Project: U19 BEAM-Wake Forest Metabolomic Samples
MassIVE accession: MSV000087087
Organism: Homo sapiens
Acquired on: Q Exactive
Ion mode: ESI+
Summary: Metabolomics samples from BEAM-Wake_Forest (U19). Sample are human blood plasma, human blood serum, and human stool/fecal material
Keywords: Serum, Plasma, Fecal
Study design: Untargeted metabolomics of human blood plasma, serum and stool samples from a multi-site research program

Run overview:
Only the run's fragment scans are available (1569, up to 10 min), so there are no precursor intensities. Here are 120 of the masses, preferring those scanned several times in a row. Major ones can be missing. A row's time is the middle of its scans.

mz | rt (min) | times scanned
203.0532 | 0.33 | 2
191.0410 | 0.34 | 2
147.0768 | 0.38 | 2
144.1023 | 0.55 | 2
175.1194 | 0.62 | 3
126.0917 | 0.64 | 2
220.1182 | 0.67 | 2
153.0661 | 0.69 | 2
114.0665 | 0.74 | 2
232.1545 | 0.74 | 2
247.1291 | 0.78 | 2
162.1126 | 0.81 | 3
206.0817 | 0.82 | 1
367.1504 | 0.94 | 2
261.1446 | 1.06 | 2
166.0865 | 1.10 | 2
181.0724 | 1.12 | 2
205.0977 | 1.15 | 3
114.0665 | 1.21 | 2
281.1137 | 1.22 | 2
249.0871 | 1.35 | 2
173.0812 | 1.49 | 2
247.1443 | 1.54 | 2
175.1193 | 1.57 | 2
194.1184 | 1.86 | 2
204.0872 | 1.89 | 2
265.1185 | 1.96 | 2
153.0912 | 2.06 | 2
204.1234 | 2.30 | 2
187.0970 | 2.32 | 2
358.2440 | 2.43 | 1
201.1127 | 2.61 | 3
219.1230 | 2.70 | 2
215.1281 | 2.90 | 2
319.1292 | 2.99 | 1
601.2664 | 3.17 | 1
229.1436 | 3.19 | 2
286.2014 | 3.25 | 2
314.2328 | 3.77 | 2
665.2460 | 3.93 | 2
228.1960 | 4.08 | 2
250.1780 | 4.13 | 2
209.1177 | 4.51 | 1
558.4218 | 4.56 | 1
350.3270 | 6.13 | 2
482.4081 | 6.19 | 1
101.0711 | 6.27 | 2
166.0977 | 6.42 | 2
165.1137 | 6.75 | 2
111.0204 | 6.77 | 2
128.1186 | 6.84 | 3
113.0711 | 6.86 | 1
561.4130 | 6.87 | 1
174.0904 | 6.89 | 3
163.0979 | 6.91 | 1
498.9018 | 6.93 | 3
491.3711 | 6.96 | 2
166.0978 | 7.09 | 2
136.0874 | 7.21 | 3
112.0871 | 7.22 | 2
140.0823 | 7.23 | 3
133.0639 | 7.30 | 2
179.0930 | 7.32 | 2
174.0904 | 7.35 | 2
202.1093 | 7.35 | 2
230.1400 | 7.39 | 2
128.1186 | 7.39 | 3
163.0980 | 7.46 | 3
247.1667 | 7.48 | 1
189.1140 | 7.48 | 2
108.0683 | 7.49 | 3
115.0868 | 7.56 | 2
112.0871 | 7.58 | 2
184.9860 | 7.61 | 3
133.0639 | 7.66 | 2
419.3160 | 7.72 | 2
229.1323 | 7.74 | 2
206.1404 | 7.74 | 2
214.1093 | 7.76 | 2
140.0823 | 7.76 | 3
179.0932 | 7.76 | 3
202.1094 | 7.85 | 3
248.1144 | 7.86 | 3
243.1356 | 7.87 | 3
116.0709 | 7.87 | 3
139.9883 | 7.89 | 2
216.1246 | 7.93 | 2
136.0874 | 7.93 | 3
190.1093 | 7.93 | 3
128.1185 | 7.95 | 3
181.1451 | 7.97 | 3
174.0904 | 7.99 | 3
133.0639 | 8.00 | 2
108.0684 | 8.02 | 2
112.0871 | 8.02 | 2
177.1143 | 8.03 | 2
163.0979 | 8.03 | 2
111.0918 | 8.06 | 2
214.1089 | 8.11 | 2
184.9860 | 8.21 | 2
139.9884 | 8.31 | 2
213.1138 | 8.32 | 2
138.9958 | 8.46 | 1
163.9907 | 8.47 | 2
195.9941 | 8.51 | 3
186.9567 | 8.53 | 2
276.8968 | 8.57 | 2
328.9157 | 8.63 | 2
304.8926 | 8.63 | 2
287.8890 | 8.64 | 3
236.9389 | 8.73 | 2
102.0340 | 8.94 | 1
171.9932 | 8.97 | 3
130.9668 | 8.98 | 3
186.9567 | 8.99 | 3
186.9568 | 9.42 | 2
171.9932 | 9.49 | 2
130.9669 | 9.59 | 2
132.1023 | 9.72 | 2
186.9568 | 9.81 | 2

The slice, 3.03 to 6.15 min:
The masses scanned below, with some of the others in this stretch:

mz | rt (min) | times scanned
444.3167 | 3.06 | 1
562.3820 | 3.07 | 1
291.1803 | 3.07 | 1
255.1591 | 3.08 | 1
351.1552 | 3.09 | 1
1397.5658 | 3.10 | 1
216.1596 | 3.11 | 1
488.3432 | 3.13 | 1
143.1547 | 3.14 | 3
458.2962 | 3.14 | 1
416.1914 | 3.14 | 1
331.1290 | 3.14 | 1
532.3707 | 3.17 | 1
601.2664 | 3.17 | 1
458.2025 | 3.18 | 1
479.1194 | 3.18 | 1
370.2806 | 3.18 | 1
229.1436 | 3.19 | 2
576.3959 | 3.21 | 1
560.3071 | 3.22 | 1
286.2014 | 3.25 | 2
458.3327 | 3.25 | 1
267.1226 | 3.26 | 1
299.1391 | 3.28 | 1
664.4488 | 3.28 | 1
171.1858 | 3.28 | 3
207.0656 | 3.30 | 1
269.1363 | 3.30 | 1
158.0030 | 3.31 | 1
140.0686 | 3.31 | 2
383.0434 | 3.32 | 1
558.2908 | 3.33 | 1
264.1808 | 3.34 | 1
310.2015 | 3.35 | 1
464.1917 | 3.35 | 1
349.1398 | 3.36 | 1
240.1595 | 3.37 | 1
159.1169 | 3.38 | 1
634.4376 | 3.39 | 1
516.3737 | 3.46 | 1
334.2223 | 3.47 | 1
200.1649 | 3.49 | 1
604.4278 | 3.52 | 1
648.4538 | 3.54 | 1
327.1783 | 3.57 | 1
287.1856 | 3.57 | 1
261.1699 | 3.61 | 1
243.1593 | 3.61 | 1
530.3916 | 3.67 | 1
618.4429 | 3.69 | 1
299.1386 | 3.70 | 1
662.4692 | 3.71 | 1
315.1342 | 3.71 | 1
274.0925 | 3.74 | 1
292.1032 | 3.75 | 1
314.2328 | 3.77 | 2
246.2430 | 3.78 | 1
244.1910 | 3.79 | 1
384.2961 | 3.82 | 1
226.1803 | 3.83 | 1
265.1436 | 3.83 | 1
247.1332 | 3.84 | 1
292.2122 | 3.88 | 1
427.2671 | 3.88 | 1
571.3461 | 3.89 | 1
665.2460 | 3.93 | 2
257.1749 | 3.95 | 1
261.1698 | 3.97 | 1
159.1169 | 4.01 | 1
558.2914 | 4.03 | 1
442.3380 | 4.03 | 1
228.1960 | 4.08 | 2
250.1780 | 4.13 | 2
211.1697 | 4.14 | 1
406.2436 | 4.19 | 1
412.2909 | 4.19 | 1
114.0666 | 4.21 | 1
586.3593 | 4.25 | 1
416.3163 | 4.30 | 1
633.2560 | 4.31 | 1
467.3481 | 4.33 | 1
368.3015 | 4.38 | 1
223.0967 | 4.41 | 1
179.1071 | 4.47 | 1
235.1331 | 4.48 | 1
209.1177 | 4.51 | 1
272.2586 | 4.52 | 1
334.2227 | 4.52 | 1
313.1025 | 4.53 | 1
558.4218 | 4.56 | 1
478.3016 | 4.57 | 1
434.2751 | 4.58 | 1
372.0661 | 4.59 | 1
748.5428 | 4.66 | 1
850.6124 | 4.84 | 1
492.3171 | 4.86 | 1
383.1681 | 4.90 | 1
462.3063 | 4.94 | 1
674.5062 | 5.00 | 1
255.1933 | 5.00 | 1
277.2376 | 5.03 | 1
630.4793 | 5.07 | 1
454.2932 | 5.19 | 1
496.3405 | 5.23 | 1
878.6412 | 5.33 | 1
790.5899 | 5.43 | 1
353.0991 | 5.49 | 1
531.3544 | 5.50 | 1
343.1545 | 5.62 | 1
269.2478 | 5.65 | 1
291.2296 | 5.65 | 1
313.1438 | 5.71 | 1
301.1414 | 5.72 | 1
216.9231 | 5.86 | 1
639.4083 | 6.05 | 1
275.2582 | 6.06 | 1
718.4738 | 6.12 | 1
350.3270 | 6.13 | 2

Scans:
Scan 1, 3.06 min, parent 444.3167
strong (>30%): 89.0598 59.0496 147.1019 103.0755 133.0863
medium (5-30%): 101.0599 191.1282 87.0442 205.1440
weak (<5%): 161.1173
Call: Ion C20H46NO9+, likely [M+NH4]+ of C20H42O9; structure open. Likely class: Organooxygen compounds.
Peak formulas, by exact mass:
59.0496 C3H7O+
87.0442 C4H7O2+
89.0598 C4H9O2+
101.0599 C5H9O2+
103.0755 C5H11O2+
133.0863 C6H13O3+
147.1019 C7H15O3+
161.1173 C8H17O3+
191.1282 C9H19O4+
205.1440 C10H21O4+

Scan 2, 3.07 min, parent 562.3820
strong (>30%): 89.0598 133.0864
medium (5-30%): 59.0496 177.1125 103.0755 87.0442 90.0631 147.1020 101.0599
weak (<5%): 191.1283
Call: Ion C25H56NO12+, likely [M+NH4]+ of C25H52O12; structure open. Likely class: Organooxygen compounds.
Peak formulas, by exact mass:
59.0496 C3H7O+
87.0442 C4H7O2+
89.0598 C4H9O2+
101.0599 C5H9O2+
103.0755 C5H11O2+
133.0864 C6H13O3+
147.1020 C7H15O3+
177.1125 C8H17O4+
191.1283 C9H19O4+
Ranked candidates for C25H52O12 [M+NH4]+:
CC(C)OCCOCCOCCOCCOCCOCCOCCOCCOCCOCCOCCO (0.06)
CCOCCOCCOCCOCCOCCOCCOCCOCCOCCOCCOCCOC (0.05)
CC(COCCOCCOCCOCCOCCO)OCC(C)OCC(C)OCCOCCOCCO (in silico) (0.04)
something else (0.85)

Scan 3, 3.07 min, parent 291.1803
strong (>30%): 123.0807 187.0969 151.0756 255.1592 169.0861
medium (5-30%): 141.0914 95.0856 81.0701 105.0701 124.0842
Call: Ion C14H27O6+, likely [M+H]+ of C14H26O6; structure open.
Peak formulas, by exact mass:
81.0701 C6H9+
95.0856 C7H11+
105.0701 C8H9+
123.0807 C8H11O+
141.0914 C8H13O2+
151.0756 C9H11O2+
187.0969 C9H15O4+
255.1592 C14H23O4+ (2 H2O lost)

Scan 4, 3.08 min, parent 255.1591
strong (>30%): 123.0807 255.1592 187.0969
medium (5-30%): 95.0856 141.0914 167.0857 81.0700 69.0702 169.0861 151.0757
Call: Comes out with scan 3, and together they fit one molecule, C14H26O6, as [M+H]+ there and [M+H-2H2O]+ here. That would make the ion C14H23O4+.
Peak formulas, by exact mass:
69.0702 C5H9+
81.0700 C6H9+
95.0856 C7H11+
123.0807 C8H11O+
141.0914 C8H13O2+
151.0757 C9H11O2+
167.0857 C13H11+
169.0861 C9H13O3+ (C5H10O lost)
187.0969 C9H15O4+ (C5H8 lost)
255.1592 precursor

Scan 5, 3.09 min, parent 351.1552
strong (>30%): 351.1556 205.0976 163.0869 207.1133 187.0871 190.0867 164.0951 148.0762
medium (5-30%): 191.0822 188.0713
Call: The ion is C17H23N2O6+. This ion alone may not settle the call.
Peak formulas, by exact mass:
148.0762 C9H10NO+
163.0869 C9H11N2O+
164.0951 C9H12N2O+•
187.0871 C11H11N2O+
188.0713 C11H10NO2+
190.0867 C11H12NO2+
191.0822 C10H11N2O2+
205.0976 C11H13N2O2+
207.1133 C11H15N2O2+
351.1556 precursor

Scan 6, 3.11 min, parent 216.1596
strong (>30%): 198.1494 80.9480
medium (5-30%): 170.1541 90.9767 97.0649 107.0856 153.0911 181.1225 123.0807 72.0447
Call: The ion is C11H22NO3+.
Peak formulas, by exact mass:
72.0447 C3H6NO+
97.0649 C6H9O+
107.0856 C8H11+
123.0807 C8H11O+
153.0911 C9H13O2+
170.1541 C10H20NO+ (CH2O2 lost)
181.1225 C11H17O2+ (H2O + NH3 lost)
198.1494 C11H20NO2+ (H2O lost)

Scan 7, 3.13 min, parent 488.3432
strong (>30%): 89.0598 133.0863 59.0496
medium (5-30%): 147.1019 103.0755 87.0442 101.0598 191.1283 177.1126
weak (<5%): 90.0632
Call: Ion C22H50NO10+, likely [M+NH4]+ of C22H46O10; structure open. Likely class: Organooxygen compounds.
Peak formulas, by exact mass:
59.0496 C3H7O+
87.0442 C4H7O2+
89.0598 C4H9O2+
101.0598 C5H9O2+
103.0755 C5H11O2+
133.0863 C6H13O3+
147.1019 C7H15O3+
177.1126 C8H17O4+
191.1283 C9H19O4+
Ranked candidates for C22H46O10 [M+NH4]+:
CCCOCCOCCOCCOCCOCCOCCOCCOCCOCCOC (0.28)
COCCOCCOCCOCCOCCOCCOCCOCCOCCOC(C)C (0.11)
something else (0.61)

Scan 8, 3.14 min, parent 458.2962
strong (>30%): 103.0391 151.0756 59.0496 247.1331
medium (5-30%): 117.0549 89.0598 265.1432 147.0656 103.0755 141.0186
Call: Ion C20H44NO10+, likely [M+NH4]+ of C20H40O10; structure open. Likely class: Carboxylic acids and derivatives.
Peak formulas, by exact mass:
59.0496 C3H7O+
89.0598 C4H9O2+
103.0391 C4H7O3+
103.0755 C5H11O2+
117.0549 C5H9O3+
141.0186 C6H5O4+
147.0656 C6H11O4+
151.0756 C9H11O2+
247.1331 C15H19O3+
Ranked candidates for C20H40O10 [M+NH4]+:
COC(=O)COCCOCCOCCOCCOCCOCCOCCOC(C)C (0.16)
CC(C)(C)OC(=O)COCCOCCOCCOCCOCCOCCOCCO (0.09)
COCCOCCOCCOCCOCCOCCOCCOCC(=O)OC(C)C (in silico) (0.07)
something else (0.68)

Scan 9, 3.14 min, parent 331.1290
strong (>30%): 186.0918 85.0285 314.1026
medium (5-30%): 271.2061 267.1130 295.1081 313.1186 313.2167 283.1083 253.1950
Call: Tentative composition C17H19N2O5+.
Peak formulas, by exact mass:
85.0285 C4H5O2+
186.0918 C12H12NO+
267.1130 C16H15N2O2+ (CH2O2 + H2O lost)
283.1083 C16H15N2O3+ (CH4O2 lost)
295.1081 C17H15N2O3+ (2 H2O lost)
313.1186 C17H17N2O4+ (H2O lost)
314.1026 C17H16NO5+ (NH3 lost)

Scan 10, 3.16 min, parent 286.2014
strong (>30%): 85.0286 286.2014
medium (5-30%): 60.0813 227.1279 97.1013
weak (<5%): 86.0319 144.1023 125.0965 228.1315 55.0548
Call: The ion is C15H28NO4+. Likely class: Fatty Acyls.
Peak formulas, by exact mass:
60.0813 C3H10N+
85.0286 C4H5O2+
97.1013 C7H13+
227.1279 C12H19O4+ (C3H9N lost)
286.2014 precursor

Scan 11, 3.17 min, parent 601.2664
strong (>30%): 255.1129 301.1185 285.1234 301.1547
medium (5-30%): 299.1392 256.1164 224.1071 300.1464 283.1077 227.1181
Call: Ion C33H37N4O7+, likely [M+H]+ of C33H36N4O7; structure open. Likely class: Tetrapyrroles and derivatives.
Peak formulas, by exact mass:
224.1071 C15H14NO+
227.1181 C14H15N2O+
255.1129 C15H15N2O2+
283.1077 C16H15N2O3+
285.1234 C16H17N2O3+
299.1392 C17H19N2O3+
301.1185 C16H17N2O4+
301.1547 C17H21N2O3+

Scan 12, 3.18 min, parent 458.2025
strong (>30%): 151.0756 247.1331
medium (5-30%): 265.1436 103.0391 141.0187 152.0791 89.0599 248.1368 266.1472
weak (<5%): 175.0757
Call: Ion C21H32NO10+, likely [M+NH4]+ of C21H28O10; structure open. Likely class: Organooxygen compounds.
Peak formulas, by exact mass:
89.0599 C4H9O2+
103.0391 C4H7O3+
141.0187 C6H5O4+
151.0756 C9H11O2+
175.0757 C11H11O2+
247.1331 C15H19O3+
265.1436 C15H21O4+
Ranked candidates for C21H28O10 [M+NH4]+:
gamma-CEHC glucuronide, Cc1c(OC2OC(C(=O)O)C(O)C(O)C2O)cc2c(c1C)OC(C)(CCC(=O)O)CC2 (0.45)
something else (0.55)

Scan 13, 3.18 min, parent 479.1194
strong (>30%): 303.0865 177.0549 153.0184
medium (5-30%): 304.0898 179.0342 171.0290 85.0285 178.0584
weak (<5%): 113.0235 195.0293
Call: The ion is C22H23O12+. Likely class: Flavonoids.
Peak formulas, by exact mass:
85.0285 C4H5O2+
153.0184 C7H5O4+
171.0290 C7H7O5+
177.0549 C10H9O3+
179.0342 C9H7O4+
303.0865 C16H15O6+

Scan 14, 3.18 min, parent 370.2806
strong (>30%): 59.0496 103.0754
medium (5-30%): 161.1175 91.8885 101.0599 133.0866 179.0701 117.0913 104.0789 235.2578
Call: Ion C17H40NO7+, likely [M+NH4]+ of C17H36O7; structure open. Likely class: Organooxygen compounds.
Peak formulas, by exact mass:
59.0496 C3H7O+
101.0599 C5H9O2+
103.0754 C5H11O2+
117.0913 C6H13O2+
133.0866 C6H13O3+
161.1175 C8H17O3+
Ranked candidates for C17H36O7 [M+NH4]+:
CC(O)COC(C)COC(C)COC(C)COC(C)COCCO (in silico) (0.10)
CC(CO)OCC(C)OCC(C)OCC(C)OCC(C)OCCO (in silico) (0.03)
something else (0.87)

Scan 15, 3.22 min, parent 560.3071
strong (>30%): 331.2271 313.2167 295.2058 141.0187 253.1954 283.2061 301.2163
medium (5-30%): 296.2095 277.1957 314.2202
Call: Ion C27H46NO11+, likely [M+NH4]+ of C27H42O11; structure open. Likely class: Steroids and steroid derivatives.
Peak formulas, by exact mass:
141.0187 C6H5O4+
253.1954 C19H25+
277.1957 C21H25+
283.2061 C20H27O+
295.2058 C21H27O+
301.2163 C20H29O2+
331.2271 C21H31O3+
Ranked candidates for C27H42O11 [M+NH4]+:
CC12CCC(OC3OC(C(=O)O)C(O)C(O)C3O)CC1CCC1C2C(O)CC2(C)C1CCC2(O)C(=O)CO (0.12)
Cortolone-3-glucuronide, CC12CC(OC3OC(C(=O)O)C(O)C(O)C3O)CCC1CCC1C2C(=O)CC2(C)C1CCC2(O)C(O)CO (0.09)
something else (0.79)

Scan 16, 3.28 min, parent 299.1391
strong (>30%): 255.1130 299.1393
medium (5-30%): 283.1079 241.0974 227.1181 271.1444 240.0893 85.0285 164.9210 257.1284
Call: Ion C17H19N2O3+, likely [M+H]+ of C17H18N2O3; structure open.
Peak formulas, by exact mass:
85.0285 C4H5O2+
227.1181 C14H15N2O+ (C3H4O2 lost)
241.0974 C14H13N2O2+ (C3H6O lost)
255.1130 C15H15N2O2+ (C2H4O lost)
257.1284 C15H17N2O2+ (C2H2O lost)
271.1444 C16H19N2O2+ (CO lost)
283.1079 C16H15N2O3+ (CH4 lost)
299.1393 precursor
Ranked candidates for C17H18N2O3 [M+H]+:
COc1c2c(cc3c(C)cc(=O)n(C)c13)c(C)cc(=O)n2C (0.24)
CCc1cc(=O)n(C)c2c3c4c(cc12)C(C)=CC(O)N4CO3 (0.04)
something else (0.72)

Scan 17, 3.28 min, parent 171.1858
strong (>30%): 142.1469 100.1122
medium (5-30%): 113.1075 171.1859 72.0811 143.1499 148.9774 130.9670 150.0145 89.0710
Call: Ion C10H23N2+, likely [M+H]+ of C10H22N2; structure open.
Peak formulas, by exact mass:
72.0811 C4H10N+ (C6H13N lost)
100.1122 C6H14N+ (C4H9N lost)
113.1075 C6H13N2+ (C4H10 lost)
171.1859 precursor
Ranked candidates for C10H22N2 [M+H]+:
N,N,N',N'-tetraethylethene-1,2-diamine, CCN(C=CN(CC)CC)CC (0.17)
something else (0.83)

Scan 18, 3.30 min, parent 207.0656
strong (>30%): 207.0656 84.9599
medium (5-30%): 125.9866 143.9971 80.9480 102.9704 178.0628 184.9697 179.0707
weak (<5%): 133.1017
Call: Reads as calcium adduct ion (CaC5H15N2O4+).

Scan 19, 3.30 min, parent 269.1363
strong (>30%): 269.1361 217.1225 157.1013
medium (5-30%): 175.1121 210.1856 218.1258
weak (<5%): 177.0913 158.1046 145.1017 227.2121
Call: The ion is C12H22NaO5+. This ion alone may not settle the call.

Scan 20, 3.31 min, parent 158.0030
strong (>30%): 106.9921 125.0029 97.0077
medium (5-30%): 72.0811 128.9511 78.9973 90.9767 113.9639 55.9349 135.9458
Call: Reads as inorganic or metal-containing ion. This scan alone may not settle the call.

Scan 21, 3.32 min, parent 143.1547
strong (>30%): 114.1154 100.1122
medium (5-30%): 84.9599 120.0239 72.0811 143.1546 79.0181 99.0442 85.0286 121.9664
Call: Ion C8H19N2+, likely [M+H]+ of C8H18N2; structure open.
Peak formulas, by exact mass:
72.0811 C4H10N+ (C4H9N lost)
100.1122 C6H14N+ (C2H5N lost)
143.1546 precursor

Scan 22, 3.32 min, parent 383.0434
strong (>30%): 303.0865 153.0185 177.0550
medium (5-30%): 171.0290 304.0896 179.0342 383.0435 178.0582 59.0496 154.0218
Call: Ion C16H15O9S+, likely [M+H]+ of C16H14O9S; structure open.
Peak formulas, by exact mass:
59.0496 C3H7O+
153.0185 C7H5O4+
171.0290 C7H7O5+
177.0550 C10H9O3+
179.0342 C9H7O4+
303.0865 C16H15O6+ (SO3 lost)
383.0435 precursor
Ranked candidates for C16H14O9S [M+H]+:
hesperetin 3'-O-sulfate, COc1ccc(C2CC(=O)c3c(O)cc(O)cc3O2)cc1OS(=O)(=O)O (0.05)
Hesperetin 5-sulfate, COc1ccc(C2CC(=O)c3c(cc(O)cc3OS(=O)(=O)O)O2)cc1O (0.03)
COc1ccc(C=CC(=O)c2c(O)cc(O)cc2O)cc1OS(=O)(=O)O (0.03)
something else (0.89)

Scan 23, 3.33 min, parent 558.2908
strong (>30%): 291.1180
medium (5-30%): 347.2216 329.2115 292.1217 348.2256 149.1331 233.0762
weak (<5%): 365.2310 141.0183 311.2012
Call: Ion C27H44NO11+, likely [M+NH4]+ of C27H40O11; structure open. Likely class: Steroids and steroid derivatives. This scan alone may not settle the call.
Peak formulas, by exact mass:
141.0183 C6H5O4+
149.1331 C11H17+
291.1180 C23H15+
329.2115 C21H29O3+
347.2216 C21H31O4+
Ranked candidates for C27H40O11 [M+NH4]+:
CC12CCC(OC3OC(C(=O)O)C(O)C(O)C3O)CC1CCC1C2C(=O)CC2(C)C1CCC2(O)C(=O)CO (0.34)
CC12CCC(O)CC1CCC1C2C(=O)CC2(C)C1CCC2(O)C(=O)COC1OC(C(=O)O)C(O)C(O)C1O (0.19)
Tetrahydroaldosterone-3-glucuronide, CC12CCC(OC3OC(C(=O)O)C(O)C(O)C3O)CC1CCC1C2C2CC3(C(O)O2)C(C(=O)CO)CCC13 (0.03)
something else (0.44)

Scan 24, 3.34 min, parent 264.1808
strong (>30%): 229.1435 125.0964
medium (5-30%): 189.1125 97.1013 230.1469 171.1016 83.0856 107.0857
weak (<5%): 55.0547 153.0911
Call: Tentatively 9-(3-hydroxypropoxy)-9-oxononanoic acid, O=C(O)CCCCCCCC(=O)OCCCO or a related isomer (C12H22O5, [M+NH4]+).
Peak formulas, by exact mass:
55.0547 C4H7+
83.0856 C6H11+
97.1013 C7H13+
107.0857 C8H11+
125.0964 C8H13O+
171.1016 C9H15O3+
189.1125 C9H17O4+ (C3H9NO lost)
229.1435 C12H21O4+ (H2O + NH3 lost)
Ranked candidates for C12H22O5 [M+NH4]+:
9-(3-hydroxypropoxy)-9-oxononanoic acid, O=C(O)CCCCCCCC(=O)OCCCO (0.31)
9-(2-hydroxypropoxy)-9-oxononanoic acid, CC(O)COC(=O)CCCCCCCC(=O)O (0.19)
something else (0.50)

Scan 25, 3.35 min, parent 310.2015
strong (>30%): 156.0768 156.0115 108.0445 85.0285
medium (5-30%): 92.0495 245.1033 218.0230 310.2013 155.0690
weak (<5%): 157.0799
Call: The ion is C17H28NO4+. This scan alone may not settle the call.

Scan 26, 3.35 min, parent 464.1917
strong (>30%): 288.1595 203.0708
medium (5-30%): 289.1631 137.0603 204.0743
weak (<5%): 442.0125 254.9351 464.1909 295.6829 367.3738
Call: Ion C23H30NO9+, likely [M+H]+ of C23H29NO9; structure open. Likely class: Organooxygen compounds. This scan alone may not settle the call.
Peak formulas, by exact mass:
137.0603 C8H9O2+
203.0708 C12H11O3+
288.1595 C17H22NO3+
464.1909 precursor
Ranked candidates for C23H29NO9 [M+H]+:
COc1cc(C=CC=CC(=O)N2CCCCC2)ccc1OC1OC(C(=O)O)C(O)C(O)C1O (in silico) (0.19)
COc1ccc(C=CC=CC(=O)N2CCCCC2)cc1OC1OC(C(=O)O)C(O)C(O)C1O (in silico) (0.03)
something else (0.78)

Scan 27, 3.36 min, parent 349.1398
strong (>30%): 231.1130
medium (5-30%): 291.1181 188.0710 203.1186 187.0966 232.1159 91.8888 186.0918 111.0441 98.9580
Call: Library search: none. Candidate ion formulas, none certain: C17H21N2O6+, score 0.37. By mass alone: 111.0441 C6H7O2+.

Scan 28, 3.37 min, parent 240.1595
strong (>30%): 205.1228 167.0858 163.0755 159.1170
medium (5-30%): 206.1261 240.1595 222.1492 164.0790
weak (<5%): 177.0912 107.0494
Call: Likely 2-Hydroxyibuprofen, CC(C(=O)O)c1ccc(CC(C)(C)O)cc1 (C13H18O3, [M+NH4]+). Likely class: Phenylpropanoic acids.
Peak formulas, by exact mass:
107.0494 C7H7O+
159.1170 C12H15+
163.0755 C10H11O2+ (piece *Cc1ccc(C(C)C(=O)O)cc1)
177.0912 C11H13O2+
205.1228 C13H17O2+ (H2O + NH3 lost)
222.1492 C13H20NO2+ (H2O lost)
240.1595 precursor
Ranked candidates for C13H18O3 [M+NH4]+:
2-Hydroxyibuprofen, CC(C(=O)O)c1ccc(CC(C)(C)O)cc1 (0.81)
1-Hydroxyibuprofen, CC(C(=O)O)c1ccc(C(O)C(C)C)cc1 (0.03)
something else (0.16)

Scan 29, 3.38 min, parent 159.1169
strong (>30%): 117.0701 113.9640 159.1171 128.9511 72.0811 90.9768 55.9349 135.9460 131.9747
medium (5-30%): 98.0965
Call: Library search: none. No formula scored well. Mass differences fit C3H6 to 117.0701. By mass alone: 117.0701 C9H9+.

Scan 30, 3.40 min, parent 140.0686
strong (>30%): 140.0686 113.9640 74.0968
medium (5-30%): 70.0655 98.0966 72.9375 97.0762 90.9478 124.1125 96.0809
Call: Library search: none. No formula scored well. By mass alone: 70.0655 C4H8N+. Often a marker: 70.0655 (proline immonium); isomers are possible.

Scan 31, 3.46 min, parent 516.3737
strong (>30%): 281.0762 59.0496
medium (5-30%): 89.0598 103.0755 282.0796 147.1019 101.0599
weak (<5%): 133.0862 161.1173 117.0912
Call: Tentative composition C24H54NO10+. This scan alone may not settle the call.

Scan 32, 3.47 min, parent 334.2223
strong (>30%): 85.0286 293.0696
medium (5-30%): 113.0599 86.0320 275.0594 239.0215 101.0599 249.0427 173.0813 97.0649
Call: acylcarnitine; CAR 9:0;O2; C16H31NO6; [M+H]+. The places of the oxygens and of any double bond are not determined.
Peak formulas, by exact mass:
85.0286 C4H5O2+
97.0649 C6H9O+
101.0599 C5H9O2+
113.0599 C6H9O2+
173.0813 C8H13O4+

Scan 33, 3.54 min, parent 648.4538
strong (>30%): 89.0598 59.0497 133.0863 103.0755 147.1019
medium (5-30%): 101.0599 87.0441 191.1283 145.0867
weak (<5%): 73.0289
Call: Ion C30H66NO13+, likely [M+NH4]+ of C30H62O13; structure open. Likely class: Organooxygen compounds.
Peak formulas, by exact mass:
59.0497 C3H7O+
73.0289 C3H5O2+
87.0441 C4H7O2+
89.0598 C4H9O2+
101.0599 C5H9O2+
103.0755 C5H11O2+
133.0863 C6H13O3+
145.0867 C7H13O3+
147.1019 C7H15O3+
191.1283 C9H19O4+

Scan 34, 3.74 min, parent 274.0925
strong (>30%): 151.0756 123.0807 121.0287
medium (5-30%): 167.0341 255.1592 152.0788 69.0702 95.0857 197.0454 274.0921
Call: The ion is C11H16NO7+.
Peak formulas, by exact mass:
69.0702 C5H9+
95.0857 C7H11+
121.0287 C7H5O2+
123.0807 C8H11O+
151.0756 C9H11O2+
167.0341 C8H7O4+
197.0454 C9H9O5+ (C2H7NO2 lost)
274.0921 precursor

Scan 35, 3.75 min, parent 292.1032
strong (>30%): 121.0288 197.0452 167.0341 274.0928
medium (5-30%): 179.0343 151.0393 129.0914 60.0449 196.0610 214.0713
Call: The ion is C11H18NO8+.
Peak formulas, by exact mass:
60.0449 C2H6NO+
121.0288 C7H5O2+
129.0914 C7H13O2+
151.0393 C8H7O3+
167.0341 C8H7O4+
179.0343 C9H7O4+
196.0610 C9H10NO4+
197.0452 C9H9O5+
214.0713 C9H12NO5+ (C2H6O3 lost)
274.0928 C11H16NO7+ (H2O lost)

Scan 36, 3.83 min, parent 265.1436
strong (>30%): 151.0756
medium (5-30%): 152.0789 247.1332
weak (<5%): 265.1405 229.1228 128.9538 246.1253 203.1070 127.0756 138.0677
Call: [M+H]+ of Gamma-CEHC (C15H20O4); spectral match. c1(O)cc2c(c(C)c1C)OC(C)(CCC(=O)O)CC2. Belongs to Organoheterocyclic compounds > Benzopyrans.
Peak formulas, by exact mass:
127.0756 C7H11O2+
151.0756 C9H11O2+
203.1070 C13H15O2+ (C2H6O2 lost)
229.1228 C15H17O2+ (2 H2O lost)
247.1332 C15H19O3+ (H2O lost)

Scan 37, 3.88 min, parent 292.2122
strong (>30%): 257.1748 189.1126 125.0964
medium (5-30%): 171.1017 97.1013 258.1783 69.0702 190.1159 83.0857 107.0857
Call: Tentatively neopentyl glycol azelate, CC(C)(CO)COC(=O)CCCCCCCC(=O)O (C14H26O5, [M+NH4]+). Likely class: Hydroxy acids and derivatives.
Peak formulas, by exact mass:
69.0702 C5H9+
83.0857 C6H11+
97.1013 C7H13+
107.0857 C8H11+
125.0964 C8H13O+
189.1126 C9H17O4+
257.1748 C14H25O4+ (H2O + NH3 lost)
Ranked candidates for C14H26O5 [M+NH4]+:
neopentyl glycol azelate, CC(C)(CO)COC(=O)CCCCCCCC(=O)O (0.54)
9-(5-hydroxypentoxy)-9-oxononanoic acid, O=C(O)CCCCCCCC(=O)OCCCCCO (0.04)
something else (0.42)

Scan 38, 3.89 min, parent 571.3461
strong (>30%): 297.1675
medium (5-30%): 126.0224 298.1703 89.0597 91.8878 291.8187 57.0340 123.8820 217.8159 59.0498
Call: Appears at about the same time as scan 37, and the two masses fit one molecule, C14H26O5, as [M+NH4]+ there and [2M+Na]+ here. That would make the ion C28H52NaO10+.
Peak formulas, by exact mass:
57.0340 C3H5O+
59.0498 C3H7O+
89.0597 C4H9O2+
297.1675 C14H26NaO5+

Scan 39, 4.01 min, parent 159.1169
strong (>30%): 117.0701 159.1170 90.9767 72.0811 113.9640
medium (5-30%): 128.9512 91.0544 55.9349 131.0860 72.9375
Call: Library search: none. No formula scored well. Mass differences fit C2H4 to 131.0860, C3H6 to 117.0701, C5H8 to 91.0544. By mass alone: 131.0860 C10H11+, 117.0701 C9H9+, 91.0544 C7H7+. Often a marker: 91.0544 (benzyl or tropylium); isomers are possible.

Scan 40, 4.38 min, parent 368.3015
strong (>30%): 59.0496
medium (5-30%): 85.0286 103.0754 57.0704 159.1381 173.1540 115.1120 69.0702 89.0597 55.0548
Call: Ion C18H42NO6+, likely [M+NH4]+ of C18H38O6; structure open. Likely class: Organooxygen compounds.
Peak formulas, by exact mass:
55.0548 C4H7+
57.0704 C4H9+
59.0496 C3H7O+
69.0702 C5H9+
85.0286 C4H5O2+
89.0597 C4H9O2+
103.0754 C5H11O2+
115.1120 C7H15O+
159.1381 C9H19O2+
173.1540 C10H21O2+

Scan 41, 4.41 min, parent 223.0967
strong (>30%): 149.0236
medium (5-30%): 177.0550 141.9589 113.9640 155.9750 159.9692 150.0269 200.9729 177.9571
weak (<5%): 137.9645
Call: [M+H]+ of C12H14O4: Diethyl phthalate, CCOC(=O)c1ccccc1C(=O)OCC. Likely class: Benzene and substituted derivatives.
Peak formulas, by exact mass:
149.0236 C8H5O3+ (C4H10O lost)
177.0550 C10H9O3+ (C2H6O lost)
Ranked candidates for C12H14O4 [M+H]+:
Diethyl phthalate, CCOC(=O)c1ccccc1C(=O)OCC (0.95)
something else (0.05)

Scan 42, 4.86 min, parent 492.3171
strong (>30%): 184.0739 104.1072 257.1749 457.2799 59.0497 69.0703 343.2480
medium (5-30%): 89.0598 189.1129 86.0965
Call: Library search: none. No formula scored well. Mass differences fit H2O + NH3 to 457.2799. By mass alone: 104.1072 C5H14NO+, 89.0598 C4H9O2+, 86.0965 C5H12N+, 69.0703 C5H9+, 59.0497 C3H7O+. Often a marker: 104.1072 (choline), 89.0598 (polyethylene glycol unit); isomers are possible.

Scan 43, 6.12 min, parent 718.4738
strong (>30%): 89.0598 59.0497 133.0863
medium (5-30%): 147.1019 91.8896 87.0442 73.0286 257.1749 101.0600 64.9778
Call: Tentative composition C37H68NO12+.
Peak formulas, by exact mass:
59.0497 C3H7O+
73.0286 C3H5O2+
87.0442 C4H7O2+
89.0598 C4H9O2+
101.0600 C5H9O2+
133.0863 C6H13O3+
147.1019 C7H15O3+
257.1749 C14H25O4+

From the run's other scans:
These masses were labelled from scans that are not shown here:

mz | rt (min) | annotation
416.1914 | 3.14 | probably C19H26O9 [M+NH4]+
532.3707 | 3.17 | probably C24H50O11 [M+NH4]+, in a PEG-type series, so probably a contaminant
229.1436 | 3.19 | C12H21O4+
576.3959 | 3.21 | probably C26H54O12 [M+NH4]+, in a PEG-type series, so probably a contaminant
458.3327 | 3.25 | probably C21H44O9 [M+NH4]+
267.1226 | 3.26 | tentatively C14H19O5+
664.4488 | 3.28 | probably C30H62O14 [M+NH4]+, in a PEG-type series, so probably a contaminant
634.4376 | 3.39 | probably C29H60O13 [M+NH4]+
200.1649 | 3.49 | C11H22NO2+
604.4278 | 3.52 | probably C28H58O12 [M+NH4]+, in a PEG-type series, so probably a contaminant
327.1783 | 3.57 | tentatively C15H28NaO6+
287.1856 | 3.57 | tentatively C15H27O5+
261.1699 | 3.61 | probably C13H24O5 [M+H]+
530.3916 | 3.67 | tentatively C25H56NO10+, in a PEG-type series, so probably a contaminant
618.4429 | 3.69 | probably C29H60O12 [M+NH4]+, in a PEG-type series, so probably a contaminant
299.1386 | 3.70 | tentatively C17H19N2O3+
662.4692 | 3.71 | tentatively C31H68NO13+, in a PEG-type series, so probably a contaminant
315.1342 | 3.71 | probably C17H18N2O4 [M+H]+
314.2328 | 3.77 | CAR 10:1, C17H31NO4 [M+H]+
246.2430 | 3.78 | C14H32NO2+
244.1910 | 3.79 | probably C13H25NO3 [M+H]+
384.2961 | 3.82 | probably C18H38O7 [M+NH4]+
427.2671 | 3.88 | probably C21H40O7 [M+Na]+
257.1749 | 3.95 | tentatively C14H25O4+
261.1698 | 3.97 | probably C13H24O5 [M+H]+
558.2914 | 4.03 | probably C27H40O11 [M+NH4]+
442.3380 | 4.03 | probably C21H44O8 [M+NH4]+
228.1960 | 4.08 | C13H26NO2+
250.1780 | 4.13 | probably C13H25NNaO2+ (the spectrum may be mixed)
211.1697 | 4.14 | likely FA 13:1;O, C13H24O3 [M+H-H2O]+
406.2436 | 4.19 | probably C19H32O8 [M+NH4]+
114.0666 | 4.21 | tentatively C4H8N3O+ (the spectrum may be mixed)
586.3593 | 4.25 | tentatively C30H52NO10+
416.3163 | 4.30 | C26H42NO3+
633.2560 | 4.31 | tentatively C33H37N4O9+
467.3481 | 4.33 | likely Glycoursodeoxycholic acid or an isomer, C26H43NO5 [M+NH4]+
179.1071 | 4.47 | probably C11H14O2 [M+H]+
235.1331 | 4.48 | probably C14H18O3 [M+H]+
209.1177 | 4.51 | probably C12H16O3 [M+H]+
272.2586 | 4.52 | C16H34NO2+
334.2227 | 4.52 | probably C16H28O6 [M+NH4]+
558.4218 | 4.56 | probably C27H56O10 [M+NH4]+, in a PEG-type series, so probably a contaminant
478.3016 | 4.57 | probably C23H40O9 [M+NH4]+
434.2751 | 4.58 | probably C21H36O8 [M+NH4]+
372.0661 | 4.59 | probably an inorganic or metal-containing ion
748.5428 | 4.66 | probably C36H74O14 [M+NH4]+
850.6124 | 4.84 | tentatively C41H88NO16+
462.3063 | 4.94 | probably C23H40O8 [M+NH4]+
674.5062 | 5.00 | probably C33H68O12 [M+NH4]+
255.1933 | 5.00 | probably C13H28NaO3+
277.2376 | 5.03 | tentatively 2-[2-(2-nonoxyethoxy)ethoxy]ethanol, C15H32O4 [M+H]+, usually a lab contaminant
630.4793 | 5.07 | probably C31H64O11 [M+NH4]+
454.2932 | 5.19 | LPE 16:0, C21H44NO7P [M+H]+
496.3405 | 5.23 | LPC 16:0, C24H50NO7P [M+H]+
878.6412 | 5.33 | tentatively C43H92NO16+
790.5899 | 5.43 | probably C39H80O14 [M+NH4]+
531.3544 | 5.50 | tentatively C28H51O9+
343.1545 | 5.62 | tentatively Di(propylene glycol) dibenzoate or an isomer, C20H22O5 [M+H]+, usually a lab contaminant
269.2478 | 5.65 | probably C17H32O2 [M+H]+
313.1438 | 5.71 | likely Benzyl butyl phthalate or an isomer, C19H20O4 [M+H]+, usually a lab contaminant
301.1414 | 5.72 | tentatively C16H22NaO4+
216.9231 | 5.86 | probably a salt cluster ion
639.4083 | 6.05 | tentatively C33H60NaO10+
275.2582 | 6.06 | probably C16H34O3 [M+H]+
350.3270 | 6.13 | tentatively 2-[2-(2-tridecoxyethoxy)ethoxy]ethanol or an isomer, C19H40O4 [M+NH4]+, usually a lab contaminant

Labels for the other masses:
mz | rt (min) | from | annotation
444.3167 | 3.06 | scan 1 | probably C20H42O9 [M+NH4]+, in a PEG-type series, so probably a contaminant
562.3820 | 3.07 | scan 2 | probably C25H52O12 [M+NH4]+, in a PEG-type series, so probably a contaminant
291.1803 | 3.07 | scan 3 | probably C14H26O6 [M+H]+
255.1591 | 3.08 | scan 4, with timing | probably [M+H-2H2O]+ of the molecule that gives 291.1803 (C14H26O6)
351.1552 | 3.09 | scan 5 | probably C17H23N2O6+
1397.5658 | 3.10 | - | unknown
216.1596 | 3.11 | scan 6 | C11H22NO3+
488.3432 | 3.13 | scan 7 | probably C22H46O10 [M+NH4]+, in a PEG-type series, so probably a contaminant
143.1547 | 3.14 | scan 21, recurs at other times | probably C8H18N2 [M+H]+ (perhaps background, or a peak's tail)
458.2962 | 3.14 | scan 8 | probably C20H40O10 [M+NH4]+
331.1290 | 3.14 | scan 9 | tentatively C17H19N2O5+
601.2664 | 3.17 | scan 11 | probably C33H36N4O7 [M+H]+
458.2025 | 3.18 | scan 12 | probably C21H28O10 [M+NH4]+
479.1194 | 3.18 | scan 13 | C22H23O12+
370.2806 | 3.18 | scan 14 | probably C17H36O7 [M+NH4]+
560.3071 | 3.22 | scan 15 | probably C27H42O11 [M+NH4]+
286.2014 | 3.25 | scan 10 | C15H28NO4+
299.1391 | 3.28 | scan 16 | probably C17H18N2O3 [M+H]+
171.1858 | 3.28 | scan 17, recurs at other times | probably C10H22N2 [M+H]+ (perhaps background, or a peak's tail)
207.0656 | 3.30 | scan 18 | probably a calcium adduct ion
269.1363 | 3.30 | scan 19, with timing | probably [M+Na]+ of the molecule that gives 264.1808 (tentatively 9-(3-hydroxypropoxy)-9-oxononanoic acid or an isomer), usually a lab contaminant
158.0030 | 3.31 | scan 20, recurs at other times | probably an inorganic or metal-containing ion (perhaps background, or a peak's tail)
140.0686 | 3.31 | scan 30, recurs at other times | unknown (perhaps background, or a peak's tail)
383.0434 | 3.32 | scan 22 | probably C16H14O9S [M+H]+
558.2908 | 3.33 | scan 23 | probably C27H40O11 [M+NH4]+
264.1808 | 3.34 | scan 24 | tentatively 9-(3-hydroxypropoxy)-9-oxononanoic acid or an isomer, C12H22O5 [M+NH4]+, usually a lab contaminant
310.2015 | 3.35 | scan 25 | probably C17H28NO4+
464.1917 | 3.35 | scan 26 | probably C23H29NO9 [M+H]+
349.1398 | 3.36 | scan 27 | unknown
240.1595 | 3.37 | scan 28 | likely 2-Hydroxyibuprofen, C13H18O3 [M+NH4]+
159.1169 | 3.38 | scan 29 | unknown
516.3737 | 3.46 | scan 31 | tentatively C24H54NO10+, in a PEG-type series, so probably a contaminant
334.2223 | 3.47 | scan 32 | CAR 9:0;O2, C16H31NO6 [M+H]+
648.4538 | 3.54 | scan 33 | probably C30H62O13 [M+NH4]+, in a PEG-type series, so probably a contaminant
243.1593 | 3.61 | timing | probably [M+H-H2O]+ of the molecule that gives 261.1699 (C13H24O5)
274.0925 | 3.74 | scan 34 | C11H16NO7+
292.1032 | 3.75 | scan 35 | C11H18NO8+
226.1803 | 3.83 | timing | probably [M+H-H2O]+ of the molecule that gives 244.1910 (C13H25NO3)
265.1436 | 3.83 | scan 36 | putatively Gamma-CEHC, C15H20O4 [M+H]+
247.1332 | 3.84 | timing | probably [M+H-H2O]+ of the molecule that gives 265.1436 (putatively Gamma-CEHC)
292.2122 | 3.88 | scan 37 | tentatively neopentyl glycol azelate, C14H26O5 [M+NH4]+, usually a lab contaminant
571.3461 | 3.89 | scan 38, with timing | probably [2M+Na]+ of the molecule that gives 292.2122 (tentatively neopentyl glycol azelate), usually a lab contaminant
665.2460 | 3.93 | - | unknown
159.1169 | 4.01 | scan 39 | unknown
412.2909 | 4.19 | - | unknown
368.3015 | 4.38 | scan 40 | probably C18H38O6 [M+NH4]+, in a PEG-type series, so probably a contaminant
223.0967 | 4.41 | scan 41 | Diethyl phthalate, C12H14O4 [M+H]+, usually a lab contaminant
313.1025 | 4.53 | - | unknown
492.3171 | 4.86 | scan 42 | unknown
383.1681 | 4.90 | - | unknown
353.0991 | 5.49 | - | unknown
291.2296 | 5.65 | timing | probably [M+Na]+ of the molecule that gives 269.2478 (C17H32O2)
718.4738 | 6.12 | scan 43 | tentatively C37H68NO12+

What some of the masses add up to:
- At 3.07 min, 2 masses probably come from one molecule, C14H26O6: 291.1803 [M+H]+ and 255.1591 [M+H-2H2O]+.
- At 3.34 min, 2 masses probably come from one molecule, tentatively 9-(3-hydroxypropoxy)-9-oxononanoic acid or an isomer (C12H22O5), usually a lab contaminant: 264.1808 [M+NH4]+ and 269.1363 [M+Na]+.
- At 3.61 min, 2 masses probably come from one molecule, C13H24O5: 261.1699 [M+H]+ and 243.1593 [M+H-H2O]+.
- At 3.79 min, 2 masses probably come from one molecule, C13H25NO3: 244.1910 [M+H]+ and 226.1803 [M+H-H2O]+.
- At 3.83 min, 2 masses probably come from one molecule, putatively Gamma-CEHC (C15H20O4): 265.1436 [M+H]+ and 247.1332 [M+H-H2O]+.
- At 3.88 min, 2 masses probably come from one molecule, tentatively neopentyl glycol azelate (C14H26O5), usually a lab contaminant: 292.2122 [M+NH4]+ and 571.3461 [2M+Na]+.
- At 5.65 min, 2 masses probably come from one molecule, C17H32O2: 269.2478 [M+H]+ and 291.2296 [M+Na]+.